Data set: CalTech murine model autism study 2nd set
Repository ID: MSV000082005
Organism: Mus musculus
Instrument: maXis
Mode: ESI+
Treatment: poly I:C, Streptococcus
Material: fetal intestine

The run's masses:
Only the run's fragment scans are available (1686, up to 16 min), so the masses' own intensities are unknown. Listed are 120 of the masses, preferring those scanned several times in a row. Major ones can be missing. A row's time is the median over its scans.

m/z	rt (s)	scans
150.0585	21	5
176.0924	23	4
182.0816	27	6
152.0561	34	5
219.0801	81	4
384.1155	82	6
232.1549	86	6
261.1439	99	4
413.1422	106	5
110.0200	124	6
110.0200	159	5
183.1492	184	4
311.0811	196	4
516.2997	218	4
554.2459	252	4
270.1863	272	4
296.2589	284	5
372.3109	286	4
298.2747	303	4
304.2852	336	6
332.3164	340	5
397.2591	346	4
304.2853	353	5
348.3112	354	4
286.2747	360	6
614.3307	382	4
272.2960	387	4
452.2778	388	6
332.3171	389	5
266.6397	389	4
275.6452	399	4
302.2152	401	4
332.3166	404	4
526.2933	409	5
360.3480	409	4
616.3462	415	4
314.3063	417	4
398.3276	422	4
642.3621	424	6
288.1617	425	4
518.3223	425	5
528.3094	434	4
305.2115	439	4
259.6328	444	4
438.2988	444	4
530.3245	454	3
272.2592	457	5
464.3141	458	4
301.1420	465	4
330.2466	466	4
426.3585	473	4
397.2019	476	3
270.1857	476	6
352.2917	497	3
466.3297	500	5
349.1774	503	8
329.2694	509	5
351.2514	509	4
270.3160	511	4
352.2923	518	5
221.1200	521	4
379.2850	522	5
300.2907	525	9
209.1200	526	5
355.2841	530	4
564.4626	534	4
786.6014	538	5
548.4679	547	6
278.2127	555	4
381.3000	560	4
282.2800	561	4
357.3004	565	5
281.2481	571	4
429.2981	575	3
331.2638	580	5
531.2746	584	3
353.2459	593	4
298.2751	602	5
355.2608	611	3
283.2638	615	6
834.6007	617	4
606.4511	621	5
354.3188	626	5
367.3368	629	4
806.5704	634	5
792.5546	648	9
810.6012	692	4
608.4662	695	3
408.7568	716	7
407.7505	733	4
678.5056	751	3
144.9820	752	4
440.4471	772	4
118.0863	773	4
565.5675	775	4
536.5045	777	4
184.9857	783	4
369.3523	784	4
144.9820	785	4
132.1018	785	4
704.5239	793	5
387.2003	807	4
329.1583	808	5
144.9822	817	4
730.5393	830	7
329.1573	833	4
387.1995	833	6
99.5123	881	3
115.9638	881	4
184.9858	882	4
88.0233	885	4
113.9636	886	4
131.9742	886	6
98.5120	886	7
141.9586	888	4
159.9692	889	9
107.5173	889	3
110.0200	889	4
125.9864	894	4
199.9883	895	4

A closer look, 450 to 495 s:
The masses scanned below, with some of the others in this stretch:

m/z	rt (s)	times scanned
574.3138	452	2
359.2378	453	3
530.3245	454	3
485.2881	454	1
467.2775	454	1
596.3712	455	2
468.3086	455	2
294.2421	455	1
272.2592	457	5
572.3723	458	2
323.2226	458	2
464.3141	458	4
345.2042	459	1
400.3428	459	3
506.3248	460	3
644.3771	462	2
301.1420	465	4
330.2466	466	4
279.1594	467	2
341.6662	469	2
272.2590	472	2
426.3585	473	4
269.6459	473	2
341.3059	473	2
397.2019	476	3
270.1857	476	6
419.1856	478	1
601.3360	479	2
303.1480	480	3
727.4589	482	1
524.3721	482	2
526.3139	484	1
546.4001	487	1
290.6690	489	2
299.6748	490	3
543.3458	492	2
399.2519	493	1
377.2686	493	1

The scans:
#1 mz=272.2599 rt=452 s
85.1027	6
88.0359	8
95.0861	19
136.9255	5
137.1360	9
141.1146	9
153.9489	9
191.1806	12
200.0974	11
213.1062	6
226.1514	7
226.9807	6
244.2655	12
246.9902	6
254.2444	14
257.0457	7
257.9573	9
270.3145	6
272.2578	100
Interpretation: Ion formula probably C16H34NO2+. A better scan would help confirm this.

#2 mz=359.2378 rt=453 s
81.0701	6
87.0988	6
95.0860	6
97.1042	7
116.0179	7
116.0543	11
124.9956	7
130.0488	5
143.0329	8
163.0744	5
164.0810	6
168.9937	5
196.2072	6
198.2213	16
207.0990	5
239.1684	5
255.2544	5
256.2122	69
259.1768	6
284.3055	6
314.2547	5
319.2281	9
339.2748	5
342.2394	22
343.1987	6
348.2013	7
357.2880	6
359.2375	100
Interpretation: Low-mass fragments fit 95.0860 C7H11+, 81.0701 C6H9+. No confident formula. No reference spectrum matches.

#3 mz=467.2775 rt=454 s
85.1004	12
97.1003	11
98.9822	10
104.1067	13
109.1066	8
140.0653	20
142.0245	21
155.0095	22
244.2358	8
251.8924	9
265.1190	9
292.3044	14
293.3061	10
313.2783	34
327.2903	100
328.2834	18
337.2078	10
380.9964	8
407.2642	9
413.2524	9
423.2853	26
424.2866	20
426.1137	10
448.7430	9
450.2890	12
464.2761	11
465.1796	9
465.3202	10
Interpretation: Ion formula probably C22H44O8P+. This ion alone may not settle the call.

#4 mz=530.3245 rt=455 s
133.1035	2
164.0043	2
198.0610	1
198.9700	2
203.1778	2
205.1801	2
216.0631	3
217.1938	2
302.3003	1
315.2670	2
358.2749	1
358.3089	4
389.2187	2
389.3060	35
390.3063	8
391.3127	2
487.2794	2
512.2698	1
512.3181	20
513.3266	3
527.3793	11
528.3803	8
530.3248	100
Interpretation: Ion formula C27H49NO7P+; adduct and structure open. A better scan would help confirm this.

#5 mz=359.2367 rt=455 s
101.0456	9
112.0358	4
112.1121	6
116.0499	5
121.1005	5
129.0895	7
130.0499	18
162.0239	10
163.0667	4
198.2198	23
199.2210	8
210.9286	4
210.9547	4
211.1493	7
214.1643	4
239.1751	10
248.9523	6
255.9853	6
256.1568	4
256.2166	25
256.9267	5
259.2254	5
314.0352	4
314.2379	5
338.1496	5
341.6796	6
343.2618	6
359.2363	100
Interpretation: Low-mass fragments fit 130.0499 C5H8NO3+, 116.0499 C8H6N+, 112.1121 C7H14N+. No confident formula. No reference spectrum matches.

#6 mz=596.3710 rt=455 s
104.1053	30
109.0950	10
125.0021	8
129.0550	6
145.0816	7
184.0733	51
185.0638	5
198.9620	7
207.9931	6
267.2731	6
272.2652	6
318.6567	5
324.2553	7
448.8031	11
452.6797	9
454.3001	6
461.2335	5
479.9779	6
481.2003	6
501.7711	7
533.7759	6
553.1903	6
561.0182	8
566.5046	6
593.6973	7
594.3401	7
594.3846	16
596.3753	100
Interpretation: Losses from the precursor: C12H20O10 to 272.2652. Low-mass fragments fit 129.0550 C6H9O3+. No confident formula. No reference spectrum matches.

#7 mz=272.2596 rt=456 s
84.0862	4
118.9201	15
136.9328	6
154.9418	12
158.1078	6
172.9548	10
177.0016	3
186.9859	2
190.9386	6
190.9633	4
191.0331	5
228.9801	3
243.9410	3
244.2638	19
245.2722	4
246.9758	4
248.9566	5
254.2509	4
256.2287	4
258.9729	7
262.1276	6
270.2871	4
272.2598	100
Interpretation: Ion formula probably C16H34NO2+. A better scan would help confirm this.

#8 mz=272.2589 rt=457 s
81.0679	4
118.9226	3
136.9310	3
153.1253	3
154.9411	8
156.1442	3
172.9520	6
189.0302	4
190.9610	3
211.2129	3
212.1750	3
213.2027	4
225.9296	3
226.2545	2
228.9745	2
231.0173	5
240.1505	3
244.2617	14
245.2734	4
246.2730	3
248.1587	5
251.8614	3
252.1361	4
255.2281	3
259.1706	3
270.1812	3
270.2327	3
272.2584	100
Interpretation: Ion formula probably C16H34NO2+.

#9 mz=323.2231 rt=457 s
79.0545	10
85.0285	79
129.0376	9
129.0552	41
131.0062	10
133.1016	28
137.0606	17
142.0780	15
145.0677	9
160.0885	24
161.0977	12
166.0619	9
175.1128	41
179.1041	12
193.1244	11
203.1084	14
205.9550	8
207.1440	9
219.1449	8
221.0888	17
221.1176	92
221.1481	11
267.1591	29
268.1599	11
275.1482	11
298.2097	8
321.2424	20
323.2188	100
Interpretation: Losses from the precursor: C4H8 to 267.1591. Low-mass fragments fit 133.1016 C10H13+, 85.0285 C4H5O2+, 79.0545 C6H7+. No confident formula. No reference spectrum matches.

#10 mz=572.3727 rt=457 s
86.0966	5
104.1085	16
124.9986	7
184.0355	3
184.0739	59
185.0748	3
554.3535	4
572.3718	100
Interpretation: A weak lead: LPC 22:4, C30H54NO7P, [M+H]+. A better scan would help confirm this. Estimated probability 0.67.
Fragment ions: 572.3718 C30H55NO7P+ (precursor) | 184.0739 C5H15NO4P+ | 86.0966 C5H12N+

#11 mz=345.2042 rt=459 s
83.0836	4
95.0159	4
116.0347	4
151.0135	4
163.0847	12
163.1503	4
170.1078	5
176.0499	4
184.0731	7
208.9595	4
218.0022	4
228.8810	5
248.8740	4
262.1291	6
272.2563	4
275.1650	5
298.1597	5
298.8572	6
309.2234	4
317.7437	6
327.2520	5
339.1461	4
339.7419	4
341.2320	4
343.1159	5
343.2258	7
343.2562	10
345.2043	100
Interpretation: Low-mass fragments fit 116.0347 C4H6NO3+. No confident formula. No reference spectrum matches.

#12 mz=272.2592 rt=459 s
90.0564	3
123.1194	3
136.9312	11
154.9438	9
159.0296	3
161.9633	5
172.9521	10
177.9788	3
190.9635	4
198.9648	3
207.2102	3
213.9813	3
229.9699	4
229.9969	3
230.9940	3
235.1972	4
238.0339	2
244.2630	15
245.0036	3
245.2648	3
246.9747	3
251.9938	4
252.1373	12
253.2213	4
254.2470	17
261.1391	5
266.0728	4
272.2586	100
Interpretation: Ion formula C16H34NO2+; adduct and structure open.

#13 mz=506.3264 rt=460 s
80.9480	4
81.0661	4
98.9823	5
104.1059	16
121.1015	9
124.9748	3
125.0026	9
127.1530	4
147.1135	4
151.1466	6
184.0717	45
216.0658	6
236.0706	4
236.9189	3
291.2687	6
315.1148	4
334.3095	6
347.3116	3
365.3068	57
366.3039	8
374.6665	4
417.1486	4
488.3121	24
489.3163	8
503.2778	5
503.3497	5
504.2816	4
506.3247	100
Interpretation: Ion formula C25H49NO7P+; adduct and structure open.

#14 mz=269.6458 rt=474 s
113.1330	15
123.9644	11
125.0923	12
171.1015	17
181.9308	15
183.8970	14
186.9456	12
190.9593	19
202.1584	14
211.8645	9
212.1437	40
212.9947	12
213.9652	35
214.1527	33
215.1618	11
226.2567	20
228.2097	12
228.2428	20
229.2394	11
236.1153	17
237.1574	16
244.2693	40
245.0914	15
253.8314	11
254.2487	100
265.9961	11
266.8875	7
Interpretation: No confident formula. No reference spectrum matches.

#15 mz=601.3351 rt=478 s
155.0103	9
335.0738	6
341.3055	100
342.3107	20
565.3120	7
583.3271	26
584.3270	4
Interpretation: Probably LPI 18:0, C27H53O12P, as [M+H]+. A better scan would help confirm this. Estimated probability 0.74.
Fragment ions: 565.3120 C27H50O10P+ loss of 2 H2O | 341.3055 C21H41O3+ | 335.0738 C9H20O11P+ | 155.0103 C3H8O5P+

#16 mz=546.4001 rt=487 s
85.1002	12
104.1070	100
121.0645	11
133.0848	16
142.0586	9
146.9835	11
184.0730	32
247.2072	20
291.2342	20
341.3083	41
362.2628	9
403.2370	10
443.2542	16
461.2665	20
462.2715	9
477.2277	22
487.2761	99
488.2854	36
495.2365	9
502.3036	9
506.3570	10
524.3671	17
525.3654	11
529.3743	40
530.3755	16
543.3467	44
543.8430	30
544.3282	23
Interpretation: Low-mass fragments fit 121.0645 C8H9O+, 104.1070 C5H14NO+. Possible markers: 104.1070 (choline). No confident formula. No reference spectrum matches.

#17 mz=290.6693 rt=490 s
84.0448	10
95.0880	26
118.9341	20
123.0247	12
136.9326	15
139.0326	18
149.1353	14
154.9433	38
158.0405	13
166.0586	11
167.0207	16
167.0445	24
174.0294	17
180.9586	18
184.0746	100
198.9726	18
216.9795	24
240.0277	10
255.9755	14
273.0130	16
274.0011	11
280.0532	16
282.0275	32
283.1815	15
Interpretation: Low-mass fragments fit 84.0448 C4H6NO+. No confident formula. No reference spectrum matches.

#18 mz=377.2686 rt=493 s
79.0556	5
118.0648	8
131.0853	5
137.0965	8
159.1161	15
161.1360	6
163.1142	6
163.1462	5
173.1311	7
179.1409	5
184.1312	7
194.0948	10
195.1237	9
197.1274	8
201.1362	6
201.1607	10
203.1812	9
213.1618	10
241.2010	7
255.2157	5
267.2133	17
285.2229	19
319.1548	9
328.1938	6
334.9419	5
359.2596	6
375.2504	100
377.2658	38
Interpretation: Low-mass fragments fit 137.0965 C9H13O+, 131.0853 C10H11+, 118.0648 C8H8N+. No confident formula. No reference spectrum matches.

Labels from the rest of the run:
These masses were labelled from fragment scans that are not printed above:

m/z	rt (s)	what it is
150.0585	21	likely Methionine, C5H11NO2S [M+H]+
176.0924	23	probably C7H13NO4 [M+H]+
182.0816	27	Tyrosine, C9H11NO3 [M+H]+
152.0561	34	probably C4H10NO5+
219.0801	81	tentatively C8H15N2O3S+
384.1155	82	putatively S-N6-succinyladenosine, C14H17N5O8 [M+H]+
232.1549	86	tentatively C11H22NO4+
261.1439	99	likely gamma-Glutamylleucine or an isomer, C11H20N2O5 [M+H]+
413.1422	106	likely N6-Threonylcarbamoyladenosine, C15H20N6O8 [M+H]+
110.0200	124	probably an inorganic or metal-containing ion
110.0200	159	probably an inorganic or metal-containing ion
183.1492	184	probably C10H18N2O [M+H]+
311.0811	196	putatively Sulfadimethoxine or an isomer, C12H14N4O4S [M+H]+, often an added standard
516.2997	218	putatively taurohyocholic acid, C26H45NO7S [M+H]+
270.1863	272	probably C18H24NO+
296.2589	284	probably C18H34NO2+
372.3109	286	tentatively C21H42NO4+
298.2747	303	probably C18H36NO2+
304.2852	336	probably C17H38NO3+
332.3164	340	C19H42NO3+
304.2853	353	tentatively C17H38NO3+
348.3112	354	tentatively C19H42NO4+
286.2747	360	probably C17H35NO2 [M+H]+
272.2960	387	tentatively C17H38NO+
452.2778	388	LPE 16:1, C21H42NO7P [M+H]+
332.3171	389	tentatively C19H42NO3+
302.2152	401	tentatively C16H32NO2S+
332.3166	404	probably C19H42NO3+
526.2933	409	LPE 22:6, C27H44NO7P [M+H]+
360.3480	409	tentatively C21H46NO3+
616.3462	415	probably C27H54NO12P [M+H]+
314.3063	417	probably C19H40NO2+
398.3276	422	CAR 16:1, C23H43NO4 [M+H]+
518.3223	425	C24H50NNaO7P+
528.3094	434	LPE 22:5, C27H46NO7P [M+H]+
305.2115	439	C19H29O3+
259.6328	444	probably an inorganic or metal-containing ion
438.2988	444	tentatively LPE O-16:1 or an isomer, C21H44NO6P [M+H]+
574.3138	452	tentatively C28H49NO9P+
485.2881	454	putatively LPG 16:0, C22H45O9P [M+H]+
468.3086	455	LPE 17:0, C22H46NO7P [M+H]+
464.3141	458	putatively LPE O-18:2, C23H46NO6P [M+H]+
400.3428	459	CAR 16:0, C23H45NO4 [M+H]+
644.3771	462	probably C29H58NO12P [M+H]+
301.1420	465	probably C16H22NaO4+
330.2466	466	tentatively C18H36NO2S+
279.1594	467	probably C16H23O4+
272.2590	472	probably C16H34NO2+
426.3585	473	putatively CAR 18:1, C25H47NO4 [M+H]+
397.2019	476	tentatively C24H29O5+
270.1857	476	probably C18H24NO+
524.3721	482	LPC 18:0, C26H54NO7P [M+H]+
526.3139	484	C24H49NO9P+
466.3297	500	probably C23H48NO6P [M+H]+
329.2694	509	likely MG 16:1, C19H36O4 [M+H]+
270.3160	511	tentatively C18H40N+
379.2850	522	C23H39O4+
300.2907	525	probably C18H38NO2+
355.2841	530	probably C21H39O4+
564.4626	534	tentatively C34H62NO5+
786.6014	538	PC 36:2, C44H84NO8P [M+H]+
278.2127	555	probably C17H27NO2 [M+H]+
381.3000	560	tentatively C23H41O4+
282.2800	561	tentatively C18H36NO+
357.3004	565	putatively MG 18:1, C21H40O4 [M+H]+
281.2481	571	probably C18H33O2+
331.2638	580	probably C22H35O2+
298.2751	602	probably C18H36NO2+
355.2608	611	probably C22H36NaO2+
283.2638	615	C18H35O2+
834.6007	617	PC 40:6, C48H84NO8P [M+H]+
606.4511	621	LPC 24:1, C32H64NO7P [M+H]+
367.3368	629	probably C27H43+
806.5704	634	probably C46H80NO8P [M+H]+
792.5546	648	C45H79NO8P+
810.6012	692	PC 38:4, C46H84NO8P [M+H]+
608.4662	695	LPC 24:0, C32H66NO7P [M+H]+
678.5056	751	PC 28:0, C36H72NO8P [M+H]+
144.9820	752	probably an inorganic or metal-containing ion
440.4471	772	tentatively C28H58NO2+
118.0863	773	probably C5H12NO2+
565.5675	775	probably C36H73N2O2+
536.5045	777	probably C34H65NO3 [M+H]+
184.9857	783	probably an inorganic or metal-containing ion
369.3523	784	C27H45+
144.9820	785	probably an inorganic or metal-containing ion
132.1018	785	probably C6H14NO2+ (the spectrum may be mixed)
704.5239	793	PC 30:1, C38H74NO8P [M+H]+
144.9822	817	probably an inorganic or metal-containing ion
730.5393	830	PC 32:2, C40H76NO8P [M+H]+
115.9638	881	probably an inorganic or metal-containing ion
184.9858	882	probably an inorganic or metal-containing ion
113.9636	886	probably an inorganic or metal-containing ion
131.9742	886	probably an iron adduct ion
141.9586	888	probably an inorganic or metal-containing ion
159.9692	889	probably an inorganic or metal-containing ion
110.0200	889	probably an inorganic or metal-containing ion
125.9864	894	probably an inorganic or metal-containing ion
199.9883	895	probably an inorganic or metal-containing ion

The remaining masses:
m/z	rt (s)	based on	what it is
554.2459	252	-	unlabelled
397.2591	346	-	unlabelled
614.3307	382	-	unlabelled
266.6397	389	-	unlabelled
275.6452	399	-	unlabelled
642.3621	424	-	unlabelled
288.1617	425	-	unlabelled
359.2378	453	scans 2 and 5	unlabelled
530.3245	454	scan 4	probably C27H49NO7P+
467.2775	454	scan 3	tentatively C22H44O8P+
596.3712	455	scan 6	unlabelled
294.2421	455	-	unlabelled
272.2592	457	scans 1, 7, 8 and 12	tentatively C16H34NO2+
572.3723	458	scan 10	tentatively LPC 22:4, C30H54NO7P [M+H]+
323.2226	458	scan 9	unlabelled
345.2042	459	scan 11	unlabelled
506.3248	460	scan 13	probably C25H49NO7P+
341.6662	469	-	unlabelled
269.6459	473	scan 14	unlabelled
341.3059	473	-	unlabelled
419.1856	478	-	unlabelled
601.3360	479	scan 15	likely LPI 18:0, C27H53O12P [M+H]+
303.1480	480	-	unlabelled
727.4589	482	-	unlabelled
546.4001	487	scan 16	unlabelled
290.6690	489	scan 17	unlabelled
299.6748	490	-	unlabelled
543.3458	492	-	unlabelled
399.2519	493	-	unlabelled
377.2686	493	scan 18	unlabelled
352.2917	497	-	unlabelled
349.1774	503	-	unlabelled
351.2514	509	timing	probably [M+Na]+ of the molecule that gives 329.2694 (likely MG 16:1)
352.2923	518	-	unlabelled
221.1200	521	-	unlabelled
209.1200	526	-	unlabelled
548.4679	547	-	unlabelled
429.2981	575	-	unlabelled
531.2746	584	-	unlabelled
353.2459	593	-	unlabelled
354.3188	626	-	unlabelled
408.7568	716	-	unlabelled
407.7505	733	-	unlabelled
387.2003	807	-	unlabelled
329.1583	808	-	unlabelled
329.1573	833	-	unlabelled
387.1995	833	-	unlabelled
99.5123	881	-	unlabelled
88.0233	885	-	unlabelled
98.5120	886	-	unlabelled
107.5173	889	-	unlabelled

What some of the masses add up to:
- At 509 s, 2 masses probably come from one molecule, likely MG 16:1 (C19H36O4): 329.2694 [M+H]+ and 351.2514 [M+Na]+.